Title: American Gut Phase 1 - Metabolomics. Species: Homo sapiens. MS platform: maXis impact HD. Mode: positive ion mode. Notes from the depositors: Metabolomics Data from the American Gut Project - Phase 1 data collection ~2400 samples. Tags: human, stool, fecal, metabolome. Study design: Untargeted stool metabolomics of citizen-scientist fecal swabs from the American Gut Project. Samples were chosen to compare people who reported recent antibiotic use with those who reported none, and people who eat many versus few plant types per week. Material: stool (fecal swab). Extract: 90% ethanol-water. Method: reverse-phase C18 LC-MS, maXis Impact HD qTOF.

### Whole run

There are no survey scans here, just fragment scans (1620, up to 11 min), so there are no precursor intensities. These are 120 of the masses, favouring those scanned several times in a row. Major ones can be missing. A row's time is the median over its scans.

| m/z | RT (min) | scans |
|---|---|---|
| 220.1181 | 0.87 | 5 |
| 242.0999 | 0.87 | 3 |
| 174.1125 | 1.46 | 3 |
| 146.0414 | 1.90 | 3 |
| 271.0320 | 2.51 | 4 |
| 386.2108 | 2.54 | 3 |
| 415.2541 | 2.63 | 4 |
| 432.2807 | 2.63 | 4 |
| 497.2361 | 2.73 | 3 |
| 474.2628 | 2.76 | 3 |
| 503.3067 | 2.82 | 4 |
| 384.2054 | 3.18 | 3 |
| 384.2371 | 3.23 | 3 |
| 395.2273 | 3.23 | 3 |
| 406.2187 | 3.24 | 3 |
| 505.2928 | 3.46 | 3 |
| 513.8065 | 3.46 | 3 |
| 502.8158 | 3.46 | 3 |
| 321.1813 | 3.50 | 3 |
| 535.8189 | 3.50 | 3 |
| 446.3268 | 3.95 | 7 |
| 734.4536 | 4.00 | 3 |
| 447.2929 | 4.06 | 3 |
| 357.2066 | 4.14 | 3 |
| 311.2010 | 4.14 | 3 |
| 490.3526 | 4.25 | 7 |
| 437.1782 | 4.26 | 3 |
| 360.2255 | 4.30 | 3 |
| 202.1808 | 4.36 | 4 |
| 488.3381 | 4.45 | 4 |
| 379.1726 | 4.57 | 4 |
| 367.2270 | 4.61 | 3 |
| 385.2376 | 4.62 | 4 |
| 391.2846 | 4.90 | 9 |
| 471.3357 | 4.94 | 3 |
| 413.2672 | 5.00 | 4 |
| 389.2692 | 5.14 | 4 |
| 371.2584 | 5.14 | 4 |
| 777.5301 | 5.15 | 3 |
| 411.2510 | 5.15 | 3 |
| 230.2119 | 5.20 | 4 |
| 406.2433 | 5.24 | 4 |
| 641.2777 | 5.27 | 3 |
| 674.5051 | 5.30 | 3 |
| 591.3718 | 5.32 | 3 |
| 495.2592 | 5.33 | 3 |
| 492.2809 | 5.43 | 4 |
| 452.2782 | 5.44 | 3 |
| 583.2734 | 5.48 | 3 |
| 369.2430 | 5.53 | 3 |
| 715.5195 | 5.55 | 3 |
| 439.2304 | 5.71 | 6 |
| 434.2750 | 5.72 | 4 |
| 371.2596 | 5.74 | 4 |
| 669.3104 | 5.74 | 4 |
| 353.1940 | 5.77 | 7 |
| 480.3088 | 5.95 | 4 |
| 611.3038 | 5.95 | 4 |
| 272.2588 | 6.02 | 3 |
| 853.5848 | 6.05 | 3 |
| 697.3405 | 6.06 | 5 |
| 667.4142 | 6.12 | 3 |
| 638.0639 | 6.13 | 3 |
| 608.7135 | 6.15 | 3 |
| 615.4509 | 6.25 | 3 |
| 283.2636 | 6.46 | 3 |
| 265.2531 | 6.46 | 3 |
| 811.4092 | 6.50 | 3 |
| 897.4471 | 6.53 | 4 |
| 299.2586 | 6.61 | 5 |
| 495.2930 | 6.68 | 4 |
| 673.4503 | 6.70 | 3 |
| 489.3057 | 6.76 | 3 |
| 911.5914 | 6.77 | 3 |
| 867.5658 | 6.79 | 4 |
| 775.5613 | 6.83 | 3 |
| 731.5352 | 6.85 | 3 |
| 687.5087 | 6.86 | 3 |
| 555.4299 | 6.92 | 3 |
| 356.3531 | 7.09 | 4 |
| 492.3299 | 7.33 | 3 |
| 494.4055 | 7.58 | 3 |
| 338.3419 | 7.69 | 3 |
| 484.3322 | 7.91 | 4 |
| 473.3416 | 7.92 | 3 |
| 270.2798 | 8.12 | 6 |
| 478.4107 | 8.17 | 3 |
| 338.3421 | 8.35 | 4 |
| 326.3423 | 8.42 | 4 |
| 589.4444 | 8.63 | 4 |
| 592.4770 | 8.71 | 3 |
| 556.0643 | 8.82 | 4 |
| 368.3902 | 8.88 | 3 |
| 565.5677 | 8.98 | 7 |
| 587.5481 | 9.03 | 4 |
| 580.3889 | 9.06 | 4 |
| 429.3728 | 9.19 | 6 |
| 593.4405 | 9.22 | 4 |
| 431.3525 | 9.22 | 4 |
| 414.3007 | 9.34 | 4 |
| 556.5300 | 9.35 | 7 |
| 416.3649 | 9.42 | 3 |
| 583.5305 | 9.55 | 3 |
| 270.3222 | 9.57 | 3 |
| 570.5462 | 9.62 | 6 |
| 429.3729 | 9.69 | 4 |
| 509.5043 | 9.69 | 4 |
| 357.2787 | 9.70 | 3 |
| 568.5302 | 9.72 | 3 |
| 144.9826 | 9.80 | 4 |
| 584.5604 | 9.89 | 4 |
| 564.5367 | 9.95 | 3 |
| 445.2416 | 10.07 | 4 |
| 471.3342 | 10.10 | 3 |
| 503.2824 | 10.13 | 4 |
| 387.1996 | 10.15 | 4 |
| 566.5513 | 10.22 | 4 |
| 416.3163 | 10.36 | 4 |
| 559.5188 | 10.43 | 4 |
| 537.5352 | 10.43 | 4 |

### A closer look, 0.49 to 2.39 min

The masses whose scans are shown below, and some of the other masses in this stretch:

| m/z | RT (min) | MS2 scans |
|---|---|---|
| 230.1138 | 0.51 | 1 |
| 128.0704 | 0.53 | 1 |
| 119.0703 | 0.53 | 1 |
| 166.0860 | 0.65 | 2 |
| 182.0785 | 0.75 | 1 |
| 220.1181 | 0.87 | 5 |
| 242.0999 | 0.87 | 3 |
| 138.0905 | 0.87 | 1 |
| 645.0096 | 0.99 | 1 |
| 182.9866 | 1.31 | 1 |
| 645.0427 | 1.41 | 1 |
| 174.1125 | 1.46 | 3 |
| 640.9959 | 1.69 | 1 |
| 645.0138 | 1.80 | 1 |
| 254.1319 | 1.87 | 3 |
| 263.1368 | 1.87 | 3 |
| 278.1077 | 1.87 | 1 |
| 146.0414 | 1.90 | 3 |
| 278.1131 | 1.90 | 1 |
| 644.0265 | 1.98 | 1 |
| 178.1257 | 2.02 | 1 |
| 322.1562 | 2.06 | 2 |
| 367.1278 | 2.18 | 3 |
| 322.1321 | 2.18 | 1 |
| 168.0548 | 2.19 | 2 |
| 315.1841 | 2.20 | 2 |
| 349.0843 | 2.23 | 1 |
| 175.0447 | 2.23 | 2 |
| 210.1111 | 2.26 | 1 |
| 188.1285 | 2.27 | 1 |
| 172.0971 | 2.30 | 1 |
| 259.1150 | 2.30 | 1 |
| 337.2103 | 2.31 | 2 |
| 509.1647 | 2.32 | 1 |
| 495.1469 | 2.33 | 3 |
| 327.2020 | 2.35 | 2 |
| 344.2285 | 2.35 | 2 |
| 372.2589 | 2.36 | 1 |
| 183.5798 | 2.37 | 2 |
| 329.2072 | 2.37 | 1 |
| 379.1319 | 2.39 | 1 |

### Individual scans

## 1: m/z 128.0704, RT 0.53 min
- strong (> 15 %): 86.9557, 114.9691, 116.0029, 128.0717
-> Tentative composition C6H10NO2+.

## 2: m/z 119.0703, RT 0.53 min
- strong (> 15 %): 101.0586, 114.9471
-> Likely formula C5H10O3 ([M+H]+, ion C5H11O3+). A better scan would help confirm this. Confidence 0.85.
Ranked candidates for C5H10O3 [M+H]+: 3-hydroxyisovaleric acid, CC(C)(O)CC(=O)O, p=0.24; other, p=0.76
Peaks: 101.0586: C5H9O2+

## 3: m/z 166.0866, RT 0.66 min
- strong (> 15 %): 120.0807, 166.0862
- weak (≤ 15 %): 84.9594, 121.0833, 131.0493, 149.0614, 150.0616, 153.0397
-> Likely Phenylalanine, NC(Cc1ccccc1)C(=O)O (C9H11NO2, [M+H]+). A better scan would help confirm this. Confidence 0.78.
Ranked candidates for C9H11NO2 [M+H]+: Phenylalanine, NC(Cc1ccccc1)C(=O)O, p=0.78; other, p=0.22
Peaks: 166.0862: C9H12NO2+ precursor; 120.0807: C8H10N+ phenylalanine immonium

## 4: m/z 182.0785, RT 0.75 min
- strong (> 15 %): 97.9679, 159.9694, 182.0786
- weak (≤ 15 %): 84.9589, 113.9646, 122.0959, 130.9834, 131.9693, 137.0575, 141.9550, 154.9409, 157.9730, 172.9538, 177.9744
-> Likely inorganic or metal-containing ion. Confidence 0.80.

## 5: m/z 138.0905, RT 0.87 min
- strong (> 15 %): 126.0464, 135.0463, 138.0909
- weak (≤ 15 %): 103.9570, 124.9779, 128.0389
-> Tentative composition C8H12NO+. A better scan would help confirm this.

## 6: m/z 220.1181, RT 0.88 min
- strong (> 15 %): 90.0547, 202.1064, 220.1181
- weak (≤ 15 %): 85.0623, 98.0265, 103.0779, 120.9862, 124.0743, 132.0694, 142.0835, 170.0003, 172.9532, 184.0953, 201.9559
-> Likely pantothenic acid, CC(C)(CO)C(O)C(=O)NCCC(=O)O (C9H17NO5, [M+H]+). A better scan would help confirm this. Confidence 0.86.
Ranked candidates for C9H17NO5 [M+H]+: pantothenic acid, CC(C)(CO)C(O)C(=O)NCCC(=O)O, p=0.86; other, p=0.14
Peaks: 220.1181: C9H18NO5+ precursor; 202.1064: C9H16NO4+; 90.0547: C3H8NO2+

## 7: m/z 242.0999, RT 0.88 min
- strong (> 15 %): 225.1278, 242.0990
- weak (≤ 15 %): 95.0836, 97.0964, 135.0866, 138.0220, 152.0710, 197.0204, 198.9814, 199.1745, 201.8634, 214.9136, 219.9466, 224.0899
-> Elutes with scan 6, and together they fit one molecule, C9H17NO5, as [M+H]+ there and [M+Na]+ here. So this ion is probably C9H17NNaO5+.

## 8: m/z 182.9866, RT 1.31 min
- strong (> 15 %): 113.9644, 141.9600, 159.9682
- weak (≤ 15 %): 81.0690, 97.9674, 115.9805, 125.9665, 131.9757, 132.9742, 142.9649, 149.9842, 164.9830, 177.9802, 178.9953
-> Likely inorganic or metal-containing ion. Confidence 0.80.

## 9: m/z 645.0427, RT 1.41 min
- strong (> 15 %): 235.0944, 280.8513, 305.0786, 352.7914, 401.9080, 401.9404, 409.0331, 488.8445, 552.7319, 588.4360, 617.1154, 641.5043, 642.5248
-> Likely inorganic or metal-containing ion. Confidence 0.65.

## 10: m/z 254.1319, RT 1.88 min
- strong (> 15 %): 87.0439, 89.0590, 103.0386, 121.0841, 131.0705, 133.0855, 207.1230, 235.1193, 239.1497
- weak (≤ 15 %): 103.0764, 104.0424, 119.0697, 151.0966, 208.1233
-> Likely magnesium adduct ion: MgC8H21N3O3Na+. Confidence 0.52.

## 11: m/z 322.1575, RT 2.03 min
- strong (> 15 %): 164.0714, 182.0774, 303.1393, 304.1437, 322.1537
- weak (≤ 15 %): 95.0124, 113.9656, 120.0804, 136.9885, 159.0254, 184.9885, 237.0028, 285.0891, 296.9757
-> Small ions: 120.0804 C8H10N+, 95.0124 C5H3O2+.

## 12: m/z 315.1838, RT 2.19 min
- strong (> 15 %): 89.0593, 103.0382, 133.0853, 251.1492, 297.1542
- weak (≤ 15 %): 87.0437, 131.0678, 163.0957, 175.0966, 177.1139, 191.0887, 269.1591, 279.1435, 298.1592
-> Likely magnesium adduct ion: MgC15H31O3S+. Confidence 0.50.

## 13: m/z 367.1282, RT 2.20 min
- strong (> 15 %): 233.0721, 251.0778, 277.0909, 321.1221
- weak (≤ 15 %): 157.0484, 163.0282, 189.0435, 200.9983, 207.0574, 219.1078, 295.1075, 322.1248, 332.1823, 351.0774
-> Tentative composition C20H19N2O5+. A better scan would help confirm this. Confidence 0.75.
Peaks: 321.1221: C19H17N2O3+; 295.1075: C17H15N2O3+; 251.0778: C12H13NO5+•; 157.0484: C7H9O4+

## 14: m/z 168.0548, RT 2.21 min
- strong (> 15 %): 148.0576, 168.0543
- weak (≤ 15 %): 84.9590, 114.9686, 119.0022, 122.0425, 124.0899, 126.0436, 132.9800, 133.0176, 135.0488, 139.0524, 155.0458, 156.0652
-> Losses from the precursor: H2O + NH3 to 133.0176, C2H2O to 126.0436.

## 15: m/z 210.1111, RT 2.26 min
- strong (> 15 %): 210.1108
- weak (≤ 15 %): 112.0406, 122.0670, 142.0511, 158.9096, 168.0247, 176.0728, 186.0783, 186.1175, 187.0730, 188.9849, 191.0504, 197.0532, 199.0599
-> Tentative composition C11H16NO3+. A better scan would help confirm this.

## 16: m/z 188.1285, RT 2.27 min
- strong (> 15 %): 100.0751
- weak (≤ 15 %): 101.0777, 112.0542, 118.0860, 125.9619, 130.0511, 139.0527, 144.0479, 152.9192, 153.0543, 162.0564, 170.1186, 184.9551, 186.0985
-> Likely formula C9H17NO3 ([M+H]+, ion C9H18NO3+). A better scan would help confirm this. Confidence 0.86.
Peaks: 118.0860: C5H12NO2+; 100.0751: C5H10NO+

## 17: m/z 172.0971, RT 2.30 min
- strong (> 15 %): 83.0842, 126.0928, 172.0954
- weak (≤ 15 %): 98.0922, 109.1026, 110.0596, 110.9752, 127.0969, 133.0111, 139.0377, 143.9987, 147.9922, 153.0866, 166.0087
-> The ion is C8H14NO3+. A better scan would help confirm this.

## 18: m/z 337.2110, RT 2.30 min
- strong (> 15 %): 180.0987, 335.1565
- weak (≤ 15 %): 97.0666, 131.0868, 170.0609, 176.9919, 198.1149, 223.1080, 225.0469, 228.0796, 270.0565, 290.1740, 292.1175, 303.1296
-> Tentative composition C16H30N2NaO4+. A better scan would help confirm this.

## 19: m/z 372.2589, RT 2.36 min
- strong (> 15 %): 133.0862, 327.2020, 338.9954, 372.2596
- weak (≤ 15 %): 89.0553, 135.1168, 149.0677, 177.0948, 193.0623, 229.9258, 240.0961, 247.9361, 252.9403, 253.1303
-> Losses from the precursor: C2H7N to 327.2020. Small ions: 135.1168 C10H15+, 133.0862 C6H13O3+.

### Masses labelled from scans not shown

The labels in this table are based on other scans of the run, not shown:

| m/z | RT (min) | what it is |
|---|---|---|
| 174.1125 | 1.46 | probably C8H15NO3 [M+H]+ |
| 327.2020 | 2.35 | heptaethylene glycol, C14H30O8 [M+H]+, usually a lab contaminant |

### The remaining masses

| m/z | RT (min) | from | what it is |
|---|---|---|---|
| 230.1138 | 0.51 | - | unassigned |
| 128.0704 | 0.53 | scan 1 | tentatively C6H10NO2+ |
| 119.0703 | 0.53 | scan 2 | probably C5H10O3 [M+H]+ |
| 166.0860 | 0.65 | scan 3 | likely Phenylalanine, C9H11NO2 [M+H]+ |
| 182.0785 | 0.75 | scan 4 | probably an inorganic or metal-containing ion |
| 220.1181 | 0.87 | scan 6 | likely pantothenic acid, C9H17NO5 [M+H]+ |
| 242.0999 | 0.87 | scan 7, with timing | probably [M+Na]+ of the molecule that gives 220.1181 (likely pantothenic acid) |
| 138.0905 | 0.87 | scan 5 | tentatively C8H12NO+ |
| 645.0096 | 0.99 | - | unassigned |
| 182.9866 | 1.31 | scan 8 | probably an inorganic or metal-containing ion |
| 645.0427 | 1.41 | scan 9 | probably an inorganic or metal-containing ion |
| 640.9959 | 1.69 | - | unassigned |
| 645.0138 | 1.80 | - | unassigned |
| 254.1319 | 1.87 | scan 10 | probably a magnesium adduct ion |
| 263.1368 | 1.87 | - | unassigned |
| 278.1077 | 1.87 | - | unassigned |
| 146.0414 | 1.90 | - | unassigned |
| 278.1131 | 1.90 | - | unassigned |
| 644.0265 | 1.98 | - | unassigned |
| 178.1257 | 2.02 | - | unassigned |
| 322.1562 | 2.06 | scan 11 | unassigned |
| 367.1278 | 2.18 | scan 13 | tentatively C20H19N2O5+ |
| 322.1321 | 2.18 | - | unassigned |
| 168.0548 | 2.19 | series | probably an ethoxylated polymer, one of a series 44.026 Da apart in neutral mass |
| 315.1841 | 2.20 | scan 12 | probably a magnesium adduct ion, in a PEG-type series, so probably a contaminant |
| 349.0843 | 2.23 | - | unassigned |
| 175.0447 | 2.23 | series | probably an ethoxylated polymer, one of a series 44.026 Da apart in neutral mass |
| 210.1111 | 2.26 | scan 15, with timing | tentatively C11H16NO3+, though it may just be [M+Na]+ of the molecule that gives 188.1285 (C9H17NO3) |
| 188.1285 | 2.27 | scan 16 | probably C9H17NO3 [M+H]+ |
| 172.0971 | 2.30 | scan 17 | probably C8H14NO3+ |
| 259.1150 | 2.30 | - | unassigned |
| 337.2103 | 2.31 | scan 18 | tentatively C16H30N2NaO4+ |
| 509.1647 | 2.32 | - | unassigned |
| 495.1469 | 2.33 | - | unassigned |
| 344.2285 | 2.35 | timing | probably [M+NH4]+ of the molecule that gives 327.2020 (heptaethylene glycol), usually a lab contaminant |
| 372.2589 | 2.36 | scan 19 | unassigned |
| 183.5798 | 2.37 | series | probably an ethoxylated polymer, one of a series 44.026 Da apart in neutral mass |
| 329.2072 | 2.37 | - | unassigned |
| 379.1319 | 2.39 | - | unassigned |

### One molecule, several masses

- At 0.87 min, 2 masses probably come from one molecule, likely pantothenic acid (C9H17NO5): 220.1181 [M+H]+ and 242.0999 [M+Na]+.
- At 2.35 min, 2 masses probably come from one molecule, heptaethylene glycol (C14H30O8), usually a lab contaminant: 327.2020 [M+H]+ and 344.2285 [M+NH4]+.